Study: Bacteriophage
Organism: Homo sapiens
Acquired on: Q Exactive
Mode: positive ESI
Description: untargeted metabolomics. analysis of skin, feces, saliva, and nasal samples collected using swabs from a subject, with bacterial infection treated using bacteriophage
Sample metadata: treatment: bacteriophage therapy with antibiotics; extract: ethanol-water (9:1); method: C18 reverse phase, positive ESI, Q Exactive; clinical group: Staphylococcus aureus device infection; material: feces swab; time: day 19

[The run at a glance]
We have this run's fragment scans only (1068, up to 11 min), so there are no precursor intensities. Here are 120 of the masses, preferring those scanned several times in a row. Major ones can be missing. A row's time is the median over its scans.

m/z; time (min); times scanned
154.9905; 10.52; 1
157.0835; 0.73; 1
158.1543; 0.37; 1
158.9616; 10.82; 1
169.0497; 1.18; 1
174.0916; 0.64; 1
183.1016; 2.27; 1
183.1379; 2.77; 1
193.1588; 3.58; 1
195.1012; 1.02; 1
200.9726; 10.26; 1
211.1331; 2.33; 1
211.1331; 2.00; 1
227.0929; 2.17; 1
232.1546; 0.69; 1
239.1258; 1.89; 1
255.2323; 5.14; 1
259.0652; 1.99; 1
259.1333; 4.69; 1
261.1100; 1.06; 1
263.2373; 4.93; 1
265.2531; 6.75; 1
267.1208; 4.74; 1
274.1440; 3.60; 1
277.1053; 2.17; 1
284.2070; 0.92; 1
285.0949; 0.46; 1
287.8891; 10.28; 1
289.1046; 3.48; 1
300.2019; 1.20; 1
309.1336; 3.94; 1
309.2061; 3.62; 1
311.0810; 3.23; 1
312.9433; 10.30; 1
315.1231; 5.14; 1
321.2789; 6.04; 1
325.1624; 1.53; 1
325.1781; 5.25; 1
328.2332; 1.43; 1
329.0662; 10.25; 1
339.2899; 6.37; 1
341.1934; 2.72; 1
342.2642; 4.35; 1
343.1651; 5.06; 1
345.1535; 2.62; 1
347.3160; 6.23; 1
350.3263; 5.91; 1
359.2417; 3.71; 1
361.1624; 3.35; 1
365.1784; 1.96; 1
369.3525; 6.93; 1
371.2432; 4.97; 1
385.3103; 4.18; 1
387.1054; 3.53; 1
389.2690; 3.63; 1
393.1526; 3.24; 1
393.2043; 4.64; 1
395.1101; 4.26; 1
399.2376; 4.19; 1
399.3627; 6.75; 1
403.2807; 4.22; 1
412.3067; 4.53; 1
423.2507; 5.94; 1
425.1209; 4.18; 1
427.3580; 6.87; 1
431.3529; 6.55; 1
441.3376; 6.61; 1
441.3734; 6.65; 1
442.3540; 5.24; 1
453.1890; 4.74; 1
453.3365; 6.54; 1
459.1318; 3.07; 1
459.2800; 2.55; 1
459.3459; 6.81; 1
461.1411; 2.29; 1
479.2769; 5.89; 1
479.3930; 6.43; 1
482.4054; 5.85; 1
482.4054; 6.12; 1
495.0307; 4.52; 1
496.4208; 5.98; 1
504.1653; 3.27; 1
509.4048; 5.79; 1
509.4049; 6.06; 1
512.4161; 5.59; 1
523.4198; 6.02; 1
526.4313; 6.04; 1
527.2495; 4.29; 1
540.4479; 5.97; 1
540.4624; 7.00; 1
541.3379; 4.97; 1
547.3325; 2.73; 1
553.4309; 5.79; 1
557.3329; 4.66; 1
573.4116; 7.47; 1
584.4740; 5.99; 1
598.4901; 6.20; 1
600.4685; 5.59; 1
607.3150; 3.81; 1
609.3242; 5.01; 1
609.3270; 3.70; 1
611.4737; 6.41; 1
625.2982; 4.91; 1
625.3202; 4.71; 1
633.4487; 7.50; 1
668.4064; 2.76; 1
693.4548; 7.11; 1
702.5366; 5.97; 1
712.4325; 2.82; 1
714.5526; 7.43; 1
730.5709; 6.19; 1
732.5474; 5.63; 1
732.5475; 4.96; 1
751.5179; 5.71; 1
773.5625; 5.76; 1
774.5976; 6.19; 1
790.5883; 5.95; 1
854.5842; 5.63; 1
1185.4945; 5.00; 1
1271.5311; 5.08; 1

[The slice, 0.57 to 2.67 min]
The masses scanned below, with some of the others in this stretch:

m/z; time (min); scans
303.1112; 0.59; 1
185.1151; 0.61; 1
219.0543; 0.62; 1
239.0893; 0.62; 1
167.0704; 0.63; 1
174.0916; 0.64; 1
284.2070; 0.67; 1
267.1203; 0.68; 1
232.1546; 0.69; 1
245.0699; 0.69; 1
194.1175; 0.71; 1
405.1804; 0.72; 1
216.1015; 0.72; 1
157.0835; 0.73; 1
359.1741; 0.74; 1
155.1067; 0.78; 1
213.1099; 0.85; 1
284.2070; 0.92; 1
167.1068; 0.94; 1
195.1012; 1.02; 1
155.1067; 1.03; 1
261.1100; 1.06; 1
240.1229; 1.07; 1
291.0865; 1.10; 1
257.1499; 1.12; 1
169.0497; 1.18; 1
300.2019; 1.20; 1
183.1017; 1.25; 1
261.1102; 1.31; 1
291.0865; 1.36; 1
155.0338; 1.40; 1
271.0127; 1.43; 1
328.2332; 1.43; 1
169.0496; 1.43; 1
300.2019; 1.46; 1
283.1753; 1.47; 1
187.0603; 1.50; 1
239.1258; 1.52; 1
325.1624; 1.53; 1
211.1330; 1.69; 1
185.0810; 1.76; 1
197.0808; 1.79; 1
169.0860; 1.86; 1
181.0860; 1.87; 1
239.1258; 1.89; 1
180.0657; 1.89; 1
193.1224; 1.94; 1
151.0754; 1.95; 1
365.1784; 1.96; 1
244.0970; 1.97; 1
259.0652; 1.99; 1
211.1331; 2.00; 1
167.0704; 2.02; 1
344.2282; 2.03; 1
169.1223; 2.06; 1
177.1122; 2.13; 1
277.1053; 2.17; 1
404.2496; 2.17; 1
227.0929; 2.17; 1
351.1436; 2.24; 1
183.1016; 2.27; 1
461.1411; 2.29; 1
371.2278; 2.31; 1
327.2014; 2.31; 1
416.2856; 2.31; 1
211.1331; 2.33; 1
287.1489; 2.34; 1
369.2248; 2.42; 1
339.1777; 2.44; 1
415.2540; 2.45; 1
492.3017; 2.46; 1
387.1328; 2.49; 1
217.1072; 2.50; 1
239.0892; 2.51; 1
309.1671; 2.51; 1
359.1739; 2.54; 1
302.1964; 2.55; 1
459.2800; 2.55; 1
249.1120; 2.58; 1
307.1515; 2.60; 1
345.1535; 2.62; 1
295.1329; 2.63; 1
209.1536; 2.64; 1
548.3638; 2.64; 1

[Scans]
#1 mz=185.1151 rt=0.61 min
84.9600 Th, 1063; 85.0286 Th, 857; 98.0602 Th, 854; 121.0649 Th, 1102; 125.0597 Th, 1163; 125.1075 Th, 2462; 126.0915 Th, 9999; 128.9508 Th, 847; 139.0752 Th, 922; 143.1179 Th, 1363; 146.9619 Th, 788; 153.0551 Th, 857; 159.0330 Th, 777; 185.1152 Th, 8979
Fragments with one fitting formula: 143.1179 C7H15N2O+, 126.0915 C7H12NO+, 125.1075 C7H13N2+, 125.0597 C7H9O2+.

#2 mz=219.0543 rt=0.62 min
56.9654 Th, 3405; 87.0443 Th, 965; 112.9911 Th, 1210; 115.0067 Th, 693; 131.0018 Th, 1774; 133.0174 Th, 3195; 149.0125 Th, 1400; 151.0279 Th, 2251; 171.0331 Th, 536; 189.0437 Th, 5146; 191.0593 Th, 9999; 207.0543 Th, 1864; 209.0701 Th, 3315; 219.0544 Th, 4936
Reads as calcium adduct ion (CaC7H15O5+). (p = 0.96)

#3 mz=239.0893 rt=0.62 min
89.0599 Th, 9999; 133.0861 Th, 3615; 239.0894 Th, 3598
Ion C10H16NaO5+, likely [M+Na]+ of C10H16O5; structure open. This scan alone may not settle the call. (p = 0.87).
Peak formulas, by exact mass: m/z 239.0894 C10H16NaO5+ precursor; m/z 133.0861 C6H13O3+; m/z 89.0599 C4H9O2+

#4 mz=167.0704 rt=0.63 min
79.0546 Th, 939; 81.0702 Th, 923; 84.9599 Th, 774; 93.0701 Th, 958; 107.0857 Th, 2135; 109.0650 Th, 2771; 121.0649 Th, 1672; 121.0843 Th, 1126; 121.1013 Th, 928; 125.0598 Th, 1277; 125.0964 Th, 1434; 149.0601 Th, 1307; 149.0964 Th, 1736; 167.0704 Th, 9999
Ion C9H11O3+, likely [M+H]+ of C9H10O3; structure open. (p = 0.80).
Peak formulas, by exact mass: m/z 167.0704 C9H11O3+ precursor; m/z 149.0601 C9H9O2+; m/z 125.0598 C7H9O2+; m/z 121.0649 C8H9O+; m/z 109.0650 C7H9O+; m/z 93.0701 C7H9+; m/z 81.0702 C6H9+; m/z 79.0546 C6H7+

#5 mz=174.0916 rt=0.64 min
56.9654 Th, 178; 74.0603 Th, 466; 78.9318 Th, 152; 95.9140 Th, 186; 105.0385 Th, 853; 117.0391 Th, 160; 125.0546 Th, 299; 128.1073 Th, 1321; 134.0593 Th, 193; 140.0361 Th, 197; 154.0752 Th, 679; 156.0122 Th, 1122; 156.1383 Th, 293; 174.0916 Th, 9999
No confident match or formula.

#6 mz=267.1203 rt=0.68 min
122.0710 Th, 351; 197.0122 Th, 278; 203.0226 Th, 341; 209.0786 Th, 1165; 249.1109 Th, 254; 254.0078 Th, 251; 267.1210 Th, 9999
Tentative composition C12H20NaO5+. (p = 0.71).
Peak formulas, by exact mass: m/z 267.1210 C12H20NaO5+ precursor; m/z 249.1109 C12H18NaO4+; m/z 209.0786 C9H14NaO4+

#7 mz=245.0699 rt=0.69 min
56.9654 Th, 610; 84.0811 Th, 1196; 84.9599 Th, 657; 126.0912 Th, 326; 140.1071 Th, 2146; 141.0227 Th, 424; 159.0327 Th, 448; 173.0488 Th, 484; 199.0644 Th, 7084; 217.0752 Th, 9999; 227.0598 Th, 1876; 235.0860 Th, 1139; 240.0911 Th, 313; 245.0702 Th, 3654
Reads as metal adduct ion. (p = 0.85)

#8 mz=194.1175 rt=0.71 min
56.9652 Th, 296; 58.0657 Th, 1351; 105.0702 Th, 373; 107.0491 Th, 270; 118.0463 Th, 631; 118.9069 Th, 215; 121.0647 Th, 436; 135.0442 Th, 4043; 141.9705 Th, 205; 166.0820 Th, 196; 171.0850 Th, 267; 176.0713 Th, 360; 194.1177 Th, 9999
Tentatively (4-carboxyphenyl)methyl-trimethylazanium, C[N+](C)(C)Cc1ccc(C(=O)O)cc1 or a related isomer (C11H16NO2, [M]+). (p = 0.52).
Peak formulas, by exact mass: m/z 194.1177 C11H16NO2+ precursor; m/z 135.0442 C8H7O2+; m/z 121.0647 C8H9O+; m/z 107.0491 C7H7O+; m/z 105.0702 C8H9+; m/z 58.0657 C3H8N+
Ranked candidates for C11H16NO2 [M]+: (4-carboxyphenyl)methyl-trimethylazanium, C[N+](C)(C)Cc1ccc(C(=O)O)cc1, p=0.49; (3-carboxyphenyl)methyl-trimethylazanium, C[N+](C)(C)Cc1cccc(C(=O)O)c1, p=0.06; something else, p=0.45

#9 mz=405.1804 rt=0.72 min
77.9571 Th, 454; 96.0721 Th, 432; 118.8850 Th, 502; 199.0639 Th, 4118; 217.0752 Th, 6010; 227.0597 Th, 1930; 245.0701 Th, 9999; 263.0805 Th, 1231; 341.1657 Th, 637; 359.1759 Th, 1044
Candidate ion formulas, none certain: C16H29N4O6S+, score 0.45. Precursor loses CH2O2 to 359.1759.

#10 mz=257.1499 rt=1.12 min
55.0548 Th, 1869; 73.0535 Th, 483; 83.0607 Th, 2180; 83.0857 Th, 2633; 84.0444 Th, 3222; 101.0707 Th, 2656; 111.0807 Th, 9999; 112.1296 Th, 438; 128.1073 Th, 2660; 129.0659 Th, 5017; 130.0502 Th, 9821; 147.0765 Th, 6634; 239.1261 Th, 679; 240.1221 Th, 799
Ion C12H21N2O4+, likely [M+H]+ of C12H20N2O4; structure open. (p = 0.74). Likely class: Carboxylic acids and derivatives.
Peak formulas, by exact mass: m/z 147.0765 C5H11N2O3+; m/z 130.0502 C5H8NO3+; m/z 129.0659 C5H9N2O2+; m/z 128.1073 C7H14NO+; m/z 111.0807 C7H11O+; m/z 101.0707 C4H9N2O+; m/z 84.0444 C4H6NO+; m/z 83.0857 C6H11+; m/z 83.0607 C4H7N2+; m/z 55.0548 C4H7+
Ranked candidates for C12H20N2O4 [M+H]+: N(2)-[(2E)-3-methylhex-2-enoyl]-glutamine, CCCC(C)=CC(=O)NC(CCC(N)=O)C(=O)O, p=0.17; 5-amino-2-(hept-2-enoylamino)-5-oxopentanoic acid, CCCCC=CC(=O)NC(CCC(N)=O)C(=O)O (in silico), p=0.06; something else, p=0.77

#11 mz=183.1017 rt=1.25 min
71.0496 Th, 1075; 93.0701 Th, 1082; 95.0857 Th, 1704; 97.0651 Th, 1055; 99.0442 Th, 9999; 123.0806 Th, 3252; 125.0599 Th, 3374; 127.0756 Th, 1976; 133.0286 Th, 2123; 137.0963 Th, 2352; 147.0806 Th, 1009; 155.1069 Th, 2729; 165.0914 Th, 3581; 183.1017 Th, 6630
Composition C10H15O3+; not identified further. (p = 1.00).
Peak formulas, by exact mass: m/z 183.1017 C10H15O3+ precursor; m/z 165.0914 C10H13O2+; m/z 155.1069 C9H15O2+; m/z 147.0806 C10H11O+; m/z 137.0963 C9H13O+; m/z 127.0756 C7H11O2+; m/z 125.0599 C7H9O2+; m/z 123.0806 C8H11O+; m/z 99.0442 C5H7O2+; m/z 97.0651 C6H9O+; m/z 95.0857 C7H11+; m/z 93.0701 C7H9+; m/z 71.0496 C4H7O+

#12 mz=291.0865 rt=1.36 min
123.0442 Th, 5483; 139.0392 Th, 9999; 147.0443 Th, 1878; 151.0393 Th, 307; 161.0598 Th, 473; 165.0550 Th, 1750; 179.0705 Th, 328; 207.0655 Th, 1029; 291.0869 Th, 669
Level 2: epicatechin | C15H14O6 | [M+H]+ | Oc1cc(O)c2c(c1)OC(c1ccc(O)c(O)c1)C(O)C2 Could also be 3`,4,4`,5,7-Pentahydroxyflavan (Oc1cc(O)c2c(c1)OC(c1ccc(O)c(O)c1)CC2O).
Peak formulas, by exact mass: m/z 291.0869 C15H15O6+ precursor; m/z 207.0655 C11H11O4+; m/z 179.0705 C10H11O3+; m/z 165.0550 C9H9O3+; m/z 161.0598 C10H9O2+; m/z 151.0393 C8H7O3+; m/z 147.0443 C9H7O2+; m/z 139.0392 C7H7O3+; m/z 123.0442 C7H7O2+

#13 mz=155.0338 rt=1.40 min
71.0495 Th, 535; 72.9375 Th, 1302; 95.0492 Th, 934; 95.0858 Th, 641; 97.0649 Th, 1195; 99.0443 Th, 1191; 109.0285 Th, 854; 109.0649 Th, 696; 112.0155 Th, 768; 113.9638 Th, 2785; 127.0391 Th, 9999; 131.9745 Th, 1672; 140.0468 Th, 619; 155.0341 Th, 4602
Ion C7H7O4+, likely [M+H]+ of C7H6O4; structure open. (p = 0.95).
Peak formulas, by exact mass: m/z 155.0341 C7H7O4+ precursor; m/z 127.0391 C6H7O3+; m/z 109.0285 C6H5O2+; m/z 99.0443 C5H7O2+; m/z 71.0495 C4H7O+

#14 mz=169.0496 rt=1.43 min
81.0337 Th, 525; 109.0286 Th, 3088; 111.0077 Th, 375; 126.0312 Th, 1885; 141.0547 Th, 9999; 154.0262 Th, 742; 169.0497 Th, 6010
Ion C8H9O4+, likely [M+H]+ of C8H8O4; structure open. (p = 0.85).
Peak formulas, by exact mass: m/z 169.0497 C8H9O4+ precursor; m/z 141.0547 C7H9O3+; m/z 126.0312 C6H6O3+•; m/z 109.0286 C6H5O2+; m/z 81.0337 C5H5O+

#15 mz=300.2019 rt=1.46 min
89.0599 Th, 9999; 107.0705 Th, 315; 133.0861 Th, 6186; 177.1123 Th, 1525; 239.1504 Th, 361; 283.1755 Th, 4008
[M+NH4]+ of C12H26O7: Hexaethylene glycol, OCCOCCOCCOCCOCCOCCO. (p = 0.95).
Peak formulas, by exact mass: m/z 283.1755 C12H27O7+; m/z 133.0861 C6H13O3+ from *CCOCCOCCO; m/z 89.0599 C4H9O2+ from *CCOCCO
Ranked candidates for C12H26O7 [M+NH4]+: Hexaethylene glycol, OCCOCCOCCOCCOCCOCCO, p=0.95; something else, p=0.05

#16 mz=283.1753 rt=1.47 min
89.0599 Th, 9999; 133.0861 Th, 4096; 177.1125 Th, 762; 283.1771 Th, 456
Appears at about the same time as scan 15, and the two masses fit one molecule, C12H26O7, as [M+NH4]+ there and [M+H]+ here. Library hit: Hexaethylene glycol; C12H26O7; [M+H]+; O(CCOCCO)CCOCCOCCOCCO.
Peak formulas, by exact mass: m/z 283.1771 C12H27O7+ precursor; m/z 177.1125 C8H17O4+ from *CCOCCOCCOCCO; m/z 133.0861 C6H13O3+ from *CCOCCOCCO; m/z 89.0599 C4H9O2+ from *CCOCCO

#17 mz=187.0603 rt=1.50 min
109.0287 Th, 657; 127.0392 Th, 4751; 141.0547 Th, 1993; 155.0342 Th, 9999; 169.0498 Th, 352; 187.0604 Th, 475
Ion C8H11O5+, likely [M+H]+ of C8H10O5; structure open. (p = 0.98).
Peak formulas, by exact mass: m/z 187.0604 C8H11O5+ precursor; m/z 155.0342 C7H7O4+; m/z 141.0547 C7H9O3+; m/z 127.0392 C6H7O3+; m/z 109.0287 C6H5O2+
Ranked candidates for C8H10O5 [M+H]+: 5,6-dimethoxybenzene-1,2,4-triol, COc1c(O)cc(O)c(O)c1OC, p=0.08; 3,6-dimethoxybenzene-1,2,4-triol, COc1cc(O)c(OC)c(O)c1O (in silico), p=0.07; 2,4-dimethoxybenzene-1,3,5-triol, COc1c(O)cc(O)c(OC)c1O, p=0.04; 4R-Talactone B, COC(=O)CC1=C(O)C(=O)OC1C, p=0.04; something else, p=0.77

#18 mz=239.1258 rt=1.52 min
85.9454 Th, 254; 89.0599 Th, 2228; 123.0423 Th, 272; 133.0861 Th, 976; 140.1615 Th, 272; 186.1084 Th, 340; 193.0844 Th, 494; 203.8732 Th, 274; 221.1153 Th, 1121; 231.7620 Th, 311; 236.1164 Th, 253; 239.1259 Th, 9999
Ion C11H20NaO4+, likely [M+Na]+ of C11H20O4; structure open. (p = 0.94).
Peak formulas, by exact mass: m/z 239.1259 C11H20NaO4+ precursor; m/z 221.1153 C11H18NaO3+; m/z 193.0844 C9H14NaO3+; m/z 133.0861 C6H13O3+; m/z 123.0423 C5H8NaO2+; m/z 89.0599 C4H9O2+

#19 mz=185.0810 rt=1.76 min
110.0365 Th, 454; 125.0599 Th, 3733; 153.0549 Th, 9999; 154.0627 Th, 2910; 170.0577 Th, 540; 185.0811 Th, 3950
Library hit: 3,4,5-Trimethoxyphenol; C9H12O4; [M+H]+; COc1cc(O)cc(OC)c1OC.
Peak formulas, by exact mass: m/z 185.0811 C9H13O4+ precursor; m/z 154.0627 C8H10O3+•; m/z 153.0549 C8H9O3+; m/z 125.0599 C7H9O2+

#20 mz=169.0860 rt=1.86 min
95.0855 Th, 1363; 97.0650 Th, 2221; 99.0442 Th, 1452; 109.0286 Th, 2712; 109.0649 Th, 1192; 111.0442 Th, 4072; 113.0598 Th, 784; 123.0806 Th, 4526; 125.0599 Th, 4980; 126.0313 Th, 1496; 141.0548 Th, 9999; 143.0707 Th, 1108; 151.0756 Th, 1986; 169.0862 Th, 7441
Composition C9H13O3+; not identified further. (p = 1.00).
Peak formulas, by exact mass: m/z 169.0862 C9H13O3+ precursor; m/z 151.0756 C9H11O2+; m/z 143.0707 C7H11O3+; m/z 141.0548 C7H9O3+; m/z 126.0313 C6H6O3+•; m/z 125.0599 C7H9O2+; m/z 123.0806 C8H11O+; m/z 113.0598 C6H9O2+; m/z 111.0442 C6H7O2+; m/z 109.0649 C7H9O+; m/z 109.0286 C6H5O2+; m/z 99.0442 C5H7O2+; m/z 97.0650 C6H9O+; m/z 95.0855 C7H11+

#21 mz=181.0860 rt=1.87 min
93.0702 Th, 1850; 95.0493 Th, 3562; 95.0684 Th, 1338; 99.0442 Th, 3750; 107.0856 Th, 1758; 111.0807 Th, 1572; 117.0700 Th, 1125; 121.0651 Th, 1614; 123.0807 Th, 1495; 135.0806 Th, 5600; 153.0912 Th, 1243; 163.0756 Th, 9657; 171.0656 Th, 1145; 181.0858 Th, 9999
Composition C10H13O3+; not identified further. (p = 1.00).
Peak formulas, by exact mass: m/z 181.0858 C10H13O3+ precursor; m/z 163.0756 C10H11O2+; m/z 153.0912 C9H13O2+; m/z 135.0806 C9H11O+; m/z 123.0807 C8H11O+; m/z 121.0651 C8H9O+; m/z 117.0700 C9H9+; m/z 111.0807 C7H11O+; m/z 107.0856 C8H11+; m/z 99.0442 C5H7O2+; m/z 95.0493 C6H7O+; m/z 93.0702 C7H9+

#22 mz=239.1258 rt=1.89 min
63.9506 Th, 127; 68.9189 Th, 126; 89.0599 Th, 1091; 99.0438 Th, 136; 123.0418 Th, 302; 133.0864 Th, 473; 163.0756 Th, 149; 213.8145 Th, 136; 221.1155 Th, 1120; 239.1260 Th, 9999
Ion C11H20NaO4+, likely [M+Na]+ of C11H20O4; structure open. (p = 0.97).
Peak formulas, by exact mass: m/z 239.1260 C11H20NaO4+ precursor; m/z 221.1155 C11H18NaO3+; m/z 133.0864 C6H13O3+; m/z 123.0418 C5H8NaO2+; m/z 99.0438 C5H7O2+; m/z 89.0599 C4H9O2+

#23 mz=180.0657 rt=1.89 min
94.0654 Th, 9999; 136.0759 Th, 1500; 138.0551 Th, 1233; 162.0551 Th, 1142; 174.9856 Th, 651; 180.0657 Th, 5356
4-Acetamidobenzoic acid, C9H9NO3, [M+H]+, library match (level 2). SMILES CC(=O)Nc1ccc(C(=O)O)cc1.
Peak formulas, by exact mass: m/z 180.0657 C9H10NO3+ precursor; m/z 162.0551 C9H8NO2+; m/z 138.0551 C7H8NO2+; m/z 136.0759 C8H10NO+; m/z 94.0654 C6H8N+

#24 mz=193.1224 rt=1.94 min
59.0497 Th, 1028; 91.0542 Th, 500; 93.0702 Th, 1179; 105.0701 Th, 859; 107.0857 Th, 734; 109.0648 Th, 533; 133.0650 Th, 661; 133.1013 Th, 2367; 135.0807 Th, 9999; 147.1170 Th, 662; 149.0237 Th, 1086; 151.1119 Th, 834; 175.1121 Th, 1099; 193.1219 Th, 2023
Composition C12H17O2+; not identified further. (p = 1.00).
Peak formulas, by exact mass: m/z 193.1219 C12H17O2+ precursor; m/z 175.1121 C12H15O+; m/z 151.1119 C10H15O+; m/z 147.1170 C11H15+; m/z 135.0807 C9H11O+; m/z 133.1013 C10H13+; m/z 133.0650 C9H9O+; m/z 109.0648 C7H9O+; m/z 107.0857 C8H11+; m/z 105.0701 C8H9+; m/z 93.0702 C7H9+; m/z 91.0542 C7H7+; m/z 59.0497 C3H7O+

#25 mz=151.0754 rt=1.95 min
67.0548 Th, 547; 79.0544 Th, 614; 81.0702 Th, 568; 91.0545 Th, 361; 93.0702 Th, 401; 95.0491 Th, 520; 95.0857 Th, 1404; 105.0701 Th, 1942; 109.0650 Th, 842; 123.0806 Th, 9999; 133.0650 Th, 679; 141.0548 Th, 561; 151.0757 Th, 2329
Composition C9H11O2+; not identified further. (p = 1.00).
Peak formulas, by exact mass: m/z 151.0757 C9H11O2+ precursor; m/z 133.0650 C9H9O+; m/z 123.0806 C8H11O+; m/z 109.0650 C7H9O+; m/z 105.0701 C8H9+; m/z 95.0857 C7H11+; m/z 95.0491 C6H7O+; m/z 93.0702 C7H9+; m/z 81.0702 C6H9+; m/z 79.0544 C6H7+; m/z 67.0548 C5H7+
Ranked candidates for C9H12O3 [M+H-H2O]+: 4-(cyclopenten-1-yl)-4-oxobutanoic acid, O=C(O)CCC(=O)C1=CCCC1, p=0.12; 3-(4-oxocyclohex-2-en-1-yl)propanoic acid, O=C(O)CCC1C=CC(=O)CC1, p=0.08; something else, p=0.80

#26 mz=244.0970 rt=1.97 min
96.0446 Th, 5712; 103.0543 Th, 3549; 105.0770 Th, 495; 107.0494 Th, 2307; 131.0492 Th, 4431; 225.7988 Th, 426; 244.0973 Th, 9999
Composition C14H14NO3+; not identified further. (p = 0.94).
Peak formulas, by exact mass: m/z 244.0973 C14H14NO3+ precursor; m/z 131.0492 C9H7O+; m/z 107.0494 C7H7O+; m/z 103.0543 C8H7+; m/z 96.0446 C5H6NO+

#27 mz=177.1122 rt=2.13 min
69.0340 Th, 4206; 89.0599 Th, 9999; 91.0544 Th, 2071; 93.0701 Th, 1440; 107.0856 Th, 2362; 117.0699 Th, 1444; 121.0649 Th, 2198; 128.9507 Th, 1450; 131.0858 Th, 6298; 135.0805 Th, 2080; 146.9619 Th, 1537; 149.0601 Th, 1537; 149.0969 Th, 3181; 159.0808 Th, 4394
Composition C8H17O4+; not identified further.

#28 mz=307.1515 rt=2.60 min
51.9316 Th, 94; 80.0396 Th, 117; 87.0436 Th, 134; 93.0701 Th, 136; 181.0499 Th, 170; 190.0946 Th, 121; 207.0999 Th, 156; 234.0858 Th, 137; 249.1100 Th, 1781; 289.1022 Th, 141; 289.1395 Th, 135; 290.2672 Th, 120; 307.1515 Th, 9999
Composition C15H24NaO5+; not identified further. (p = 0.94).
Peak formulas, by exact mass: m/z 307.1515 C15H24NaO5+ precursor; m/z 249.1100 C12H18NaO4+; m/z 207.0999 C10H16NaO3+; m/z 181.0499 C9H9O4+; m/z 93.0701 C7H9+; m/z 87.0436 C4H7O2+

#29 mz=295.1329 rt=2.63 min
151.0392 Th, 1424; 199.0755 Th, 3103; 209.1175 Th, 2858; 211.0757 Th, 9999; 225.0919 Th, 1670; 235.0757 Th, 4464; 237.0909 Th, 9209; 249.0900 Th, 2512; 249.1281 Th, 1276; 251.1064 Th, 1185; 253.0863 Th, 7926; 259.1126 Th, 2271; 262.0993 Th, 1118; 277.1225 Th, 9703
Composition C19H19O3+; not identified further. (p = 1.00).
Peak formulas, by exact mass: m/z 277.1225 C19H17O2+; m/z 262.0993 C18H14O2+•; m/z 259.1126 C19H15O+; m/z 253.0863 C16H13O3+; m/z 251.1064 C17H15O2+; m/z 249.1281 C18H17O+; m/z 237.0909 C16H13O2+; m/z 235.0757 C16H11O2+; m/z 225.0919 C15H13O2+; m/z 211.0757 C14H11O2+; m/z 199.0755 C13H11O2+; m/z 151.0392 C8H7O3+

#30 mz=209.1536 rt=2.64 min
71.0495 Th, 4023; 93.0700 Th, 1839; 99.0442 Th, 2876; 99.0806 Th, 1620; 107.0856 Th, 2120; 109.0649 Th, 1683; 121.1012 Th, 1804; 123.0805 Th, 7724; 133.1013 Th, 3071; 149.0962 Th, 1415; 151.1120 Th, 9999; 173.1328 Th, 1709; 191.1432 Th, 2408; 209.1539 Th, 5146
Composition C13H21O2+; not identified further. (p = 1.00).
Peak formulas, by exact mass: m/z 209.1539 C13H21O2+ precursor; m/z 191.1432 C13H19O+; m/z 173.1328 C13H17+; m/z 151.1120 C10H15O+; m/z 149.0962 C10H13O+; m/z 133.1013 C10H13+; m/z 123.0805 C8H11O+; m/z 121.1012 C9H13+; m/z 109.0649 C7H9O+; m/z 107.0856 C8H11+; m/z 99.0806 C6H11O+; m/z 99.0442 C5H7O2+; m/z 93.0700 C7H9+; m/z 71.0495 C4H7O+

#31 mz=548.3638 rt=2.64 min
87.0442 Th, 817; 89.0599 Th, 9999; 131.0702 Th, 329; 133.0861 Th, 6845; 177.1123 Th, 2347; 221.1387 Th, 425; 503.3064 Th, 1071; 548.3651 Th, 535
Ion C24H54NO12+, likely [M+NH4]+ of C24H50O12; structure open. (p = 0.95).
Peak formulas, by exact mass: m/z 548.3651 C24H54NO12+ precursor; m/z 503.3064 C22H47O12+; m/z 221.1387 C10H21O5+; m/z 177.1123 C8H17O4+; m/z 133.0861 C6H13O3+; m/z 89.0599 C4H9O2+; m/z 87.0442 C4H7O2+
Ranked candidates for C24H50O12 [M+NH4]+: CCOCCOCCOCCOCCOCCOCCOCCOCCOCCOCCOCCO (in silico), p=0.13; something else, p=0.87

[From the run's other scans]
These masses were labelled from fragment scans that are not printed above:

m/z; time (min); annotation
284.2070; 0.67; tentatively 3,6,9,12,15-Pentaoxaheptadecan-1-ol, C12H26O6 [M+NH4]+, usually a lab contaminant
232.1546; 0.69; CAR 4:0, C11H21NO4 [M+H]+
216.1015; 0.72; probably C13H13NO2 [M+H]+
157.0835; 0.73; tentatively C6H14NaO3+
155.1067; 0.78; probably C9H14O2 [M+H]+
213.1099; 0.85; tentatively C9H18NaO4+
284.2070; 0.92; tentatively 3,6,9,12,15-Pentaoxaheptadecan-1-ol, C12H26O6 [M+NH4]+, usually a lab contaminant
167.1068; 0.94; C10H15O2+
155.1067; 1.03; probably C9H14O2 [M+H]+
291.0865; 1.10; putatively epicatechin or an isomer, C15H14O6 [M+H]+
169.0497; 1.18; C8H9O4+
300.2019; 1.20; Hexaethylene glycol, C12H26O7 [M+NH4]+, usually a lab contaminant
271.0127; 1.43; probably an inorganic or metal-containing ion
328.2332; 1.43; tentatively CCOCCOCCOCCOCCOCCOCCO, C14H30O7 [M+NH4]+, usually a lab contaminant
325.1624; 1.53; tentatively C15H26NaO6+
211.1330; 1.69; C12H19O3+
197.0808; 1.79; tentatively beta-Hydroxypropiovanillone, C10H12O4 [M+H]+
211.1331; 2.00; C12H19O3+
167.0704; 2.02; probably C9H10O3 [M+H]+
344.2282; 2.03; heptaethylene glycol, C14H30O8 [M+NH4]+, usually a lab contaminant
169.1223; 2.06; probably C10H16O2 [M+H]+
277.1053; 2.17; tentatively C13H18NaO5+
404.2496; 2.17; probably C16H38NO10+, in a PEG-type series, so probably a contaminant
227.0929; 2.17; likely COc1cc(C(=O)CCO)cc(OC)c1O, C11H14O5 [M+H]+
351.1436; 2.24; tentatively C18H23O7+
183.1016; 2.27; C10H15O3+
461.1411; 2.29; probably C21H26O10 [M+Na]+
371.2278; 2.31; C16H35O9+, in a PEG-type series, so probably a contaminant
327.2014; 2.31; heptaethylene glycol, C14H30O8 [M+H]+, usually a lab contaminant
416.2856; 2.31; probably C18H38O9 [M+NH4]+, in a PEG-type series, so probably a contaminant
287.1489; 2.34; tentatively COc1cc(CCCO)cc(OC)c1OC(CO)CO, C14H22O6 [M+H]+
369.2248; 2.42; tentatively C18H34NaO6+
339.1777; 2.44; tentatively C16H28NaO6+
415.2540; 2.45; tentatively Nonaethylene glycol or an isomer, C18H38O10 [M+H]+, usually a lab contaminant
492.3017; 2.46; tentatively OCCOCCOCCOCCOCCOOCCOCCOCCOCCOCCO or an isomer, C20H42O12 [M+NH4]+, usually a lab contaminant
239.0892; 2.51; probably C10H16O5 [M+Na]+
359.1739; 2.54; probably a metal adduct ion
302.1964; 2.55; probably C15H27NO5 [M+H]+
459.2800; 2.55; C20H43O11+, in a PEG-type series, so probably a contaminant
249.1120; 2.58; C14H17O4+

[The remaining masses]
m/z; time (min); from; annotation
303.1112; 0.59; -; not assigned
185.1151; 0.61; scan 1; not assigned
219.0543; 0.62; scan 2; probably a calcium adduct ion
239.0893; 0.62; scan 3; probably C10H16O5 [M+Na]+
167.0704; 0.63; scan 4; probably C9H10O3 [M+H]+
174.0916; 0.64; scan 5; not assigned
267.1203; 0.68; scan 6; tentatively C12H20NaO5+
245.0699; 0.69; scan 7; probably a metal adduct ion
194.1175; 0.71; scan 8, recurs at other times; tentatively (4-carboxyphenyl)methyl-trimethylazanium or an isomer, C11H16NO2 [M]+, usually a lab contaminant (perhaps background, or a peak's tail)
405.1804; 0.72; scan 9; not assigned
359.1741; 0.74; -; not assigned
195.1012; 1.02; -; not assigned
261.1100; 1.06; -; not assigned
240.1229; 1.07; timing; probably [M+H-NH3]+ of the molecule that gives 257.1499 (C12H20N2O4)
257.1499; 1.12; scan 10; probably C12H20N2O4 [M+H]+
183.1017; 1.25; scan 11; C10H15O3+
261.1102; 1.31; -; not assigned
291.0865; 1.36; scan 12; putatively epicatechin or an isomer, C15H14O6 [M+H]+
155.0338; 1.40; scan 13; probably C7H6O4 [M+H]+
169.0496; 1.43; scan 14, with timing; probably [M+H-H2O]+ of the molecule that gives 187.0603 (C8H10O5)
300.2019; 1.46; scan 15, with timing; probably [M+NH4]+ of the molecule that gives 283.1753 (putatively Hexaethylene glycol), usually a lab contaminant
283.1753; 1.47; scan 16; putatively Hexaethylene glycol, C12H26O7 [M+H]+, usually a lab contaminant
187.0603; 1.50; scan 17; probably C8H10O5 [M+H]+
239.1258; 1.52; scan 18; probably C11H20O4 [M+Na]+
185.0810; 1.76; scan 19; putatively 3,4,5-Trimethoxyphenol, C9H12O4 [M+H]+
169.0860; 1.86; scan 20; C9H13O3+
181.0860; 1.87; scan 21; C10H13O3+
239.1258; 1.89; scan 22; probably C11H20O4 [M+Na]+
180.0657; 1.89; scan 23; putatively 4-Acetamidobenzoic acid, C9H9NO3 [M+H]+
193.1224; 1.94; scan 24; C12H17O2+
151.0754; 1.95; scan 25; C9H11O2+
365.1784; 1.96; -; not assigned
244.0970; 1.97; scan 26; C14H14NO3+
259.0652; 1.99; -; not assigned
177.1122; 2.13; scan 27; probably C8H17O4+
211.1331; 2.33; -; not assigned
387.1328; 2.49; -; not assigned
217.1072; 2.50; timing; probably [M+H]+ of the molecule that gives 239.0892 (C10H16O5)
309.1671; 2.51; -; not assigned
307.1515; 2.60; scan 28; C15H24NaO5+
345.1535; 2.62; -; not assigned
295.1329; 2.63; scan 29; C19H19O3+
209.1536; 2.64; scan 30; C13H21O2+
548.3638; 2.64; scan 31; probably C24H50O12 [M+NH4]+, in a PEG-type series, so probably a contaminant

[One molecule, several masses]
- At 1.12 min, 2 masses probably come from one molecule, C12H20N2O4: 257.1499 [M+H]+ and 240.1229 [M+H-NH3]+.
- At 1.47 min, 2 masses probably come from one molecule, putatively Hexaethylene glycol (C12H26O7), usually a lab contaminant: 283.1753 [M+H]+ and 300.2019 [M+NH4]+.
- At 1.50 min, 2 masses probably come from one molecule, C8H10O5: 187.0603 [M+H]+ and 169.0496 [M+H-H2O]+.
- At 2.51 min, 2 masses probably come from one molecule, C10H16O5: 239.0892 [M+Na]+ and 217.1072 [M+H]+.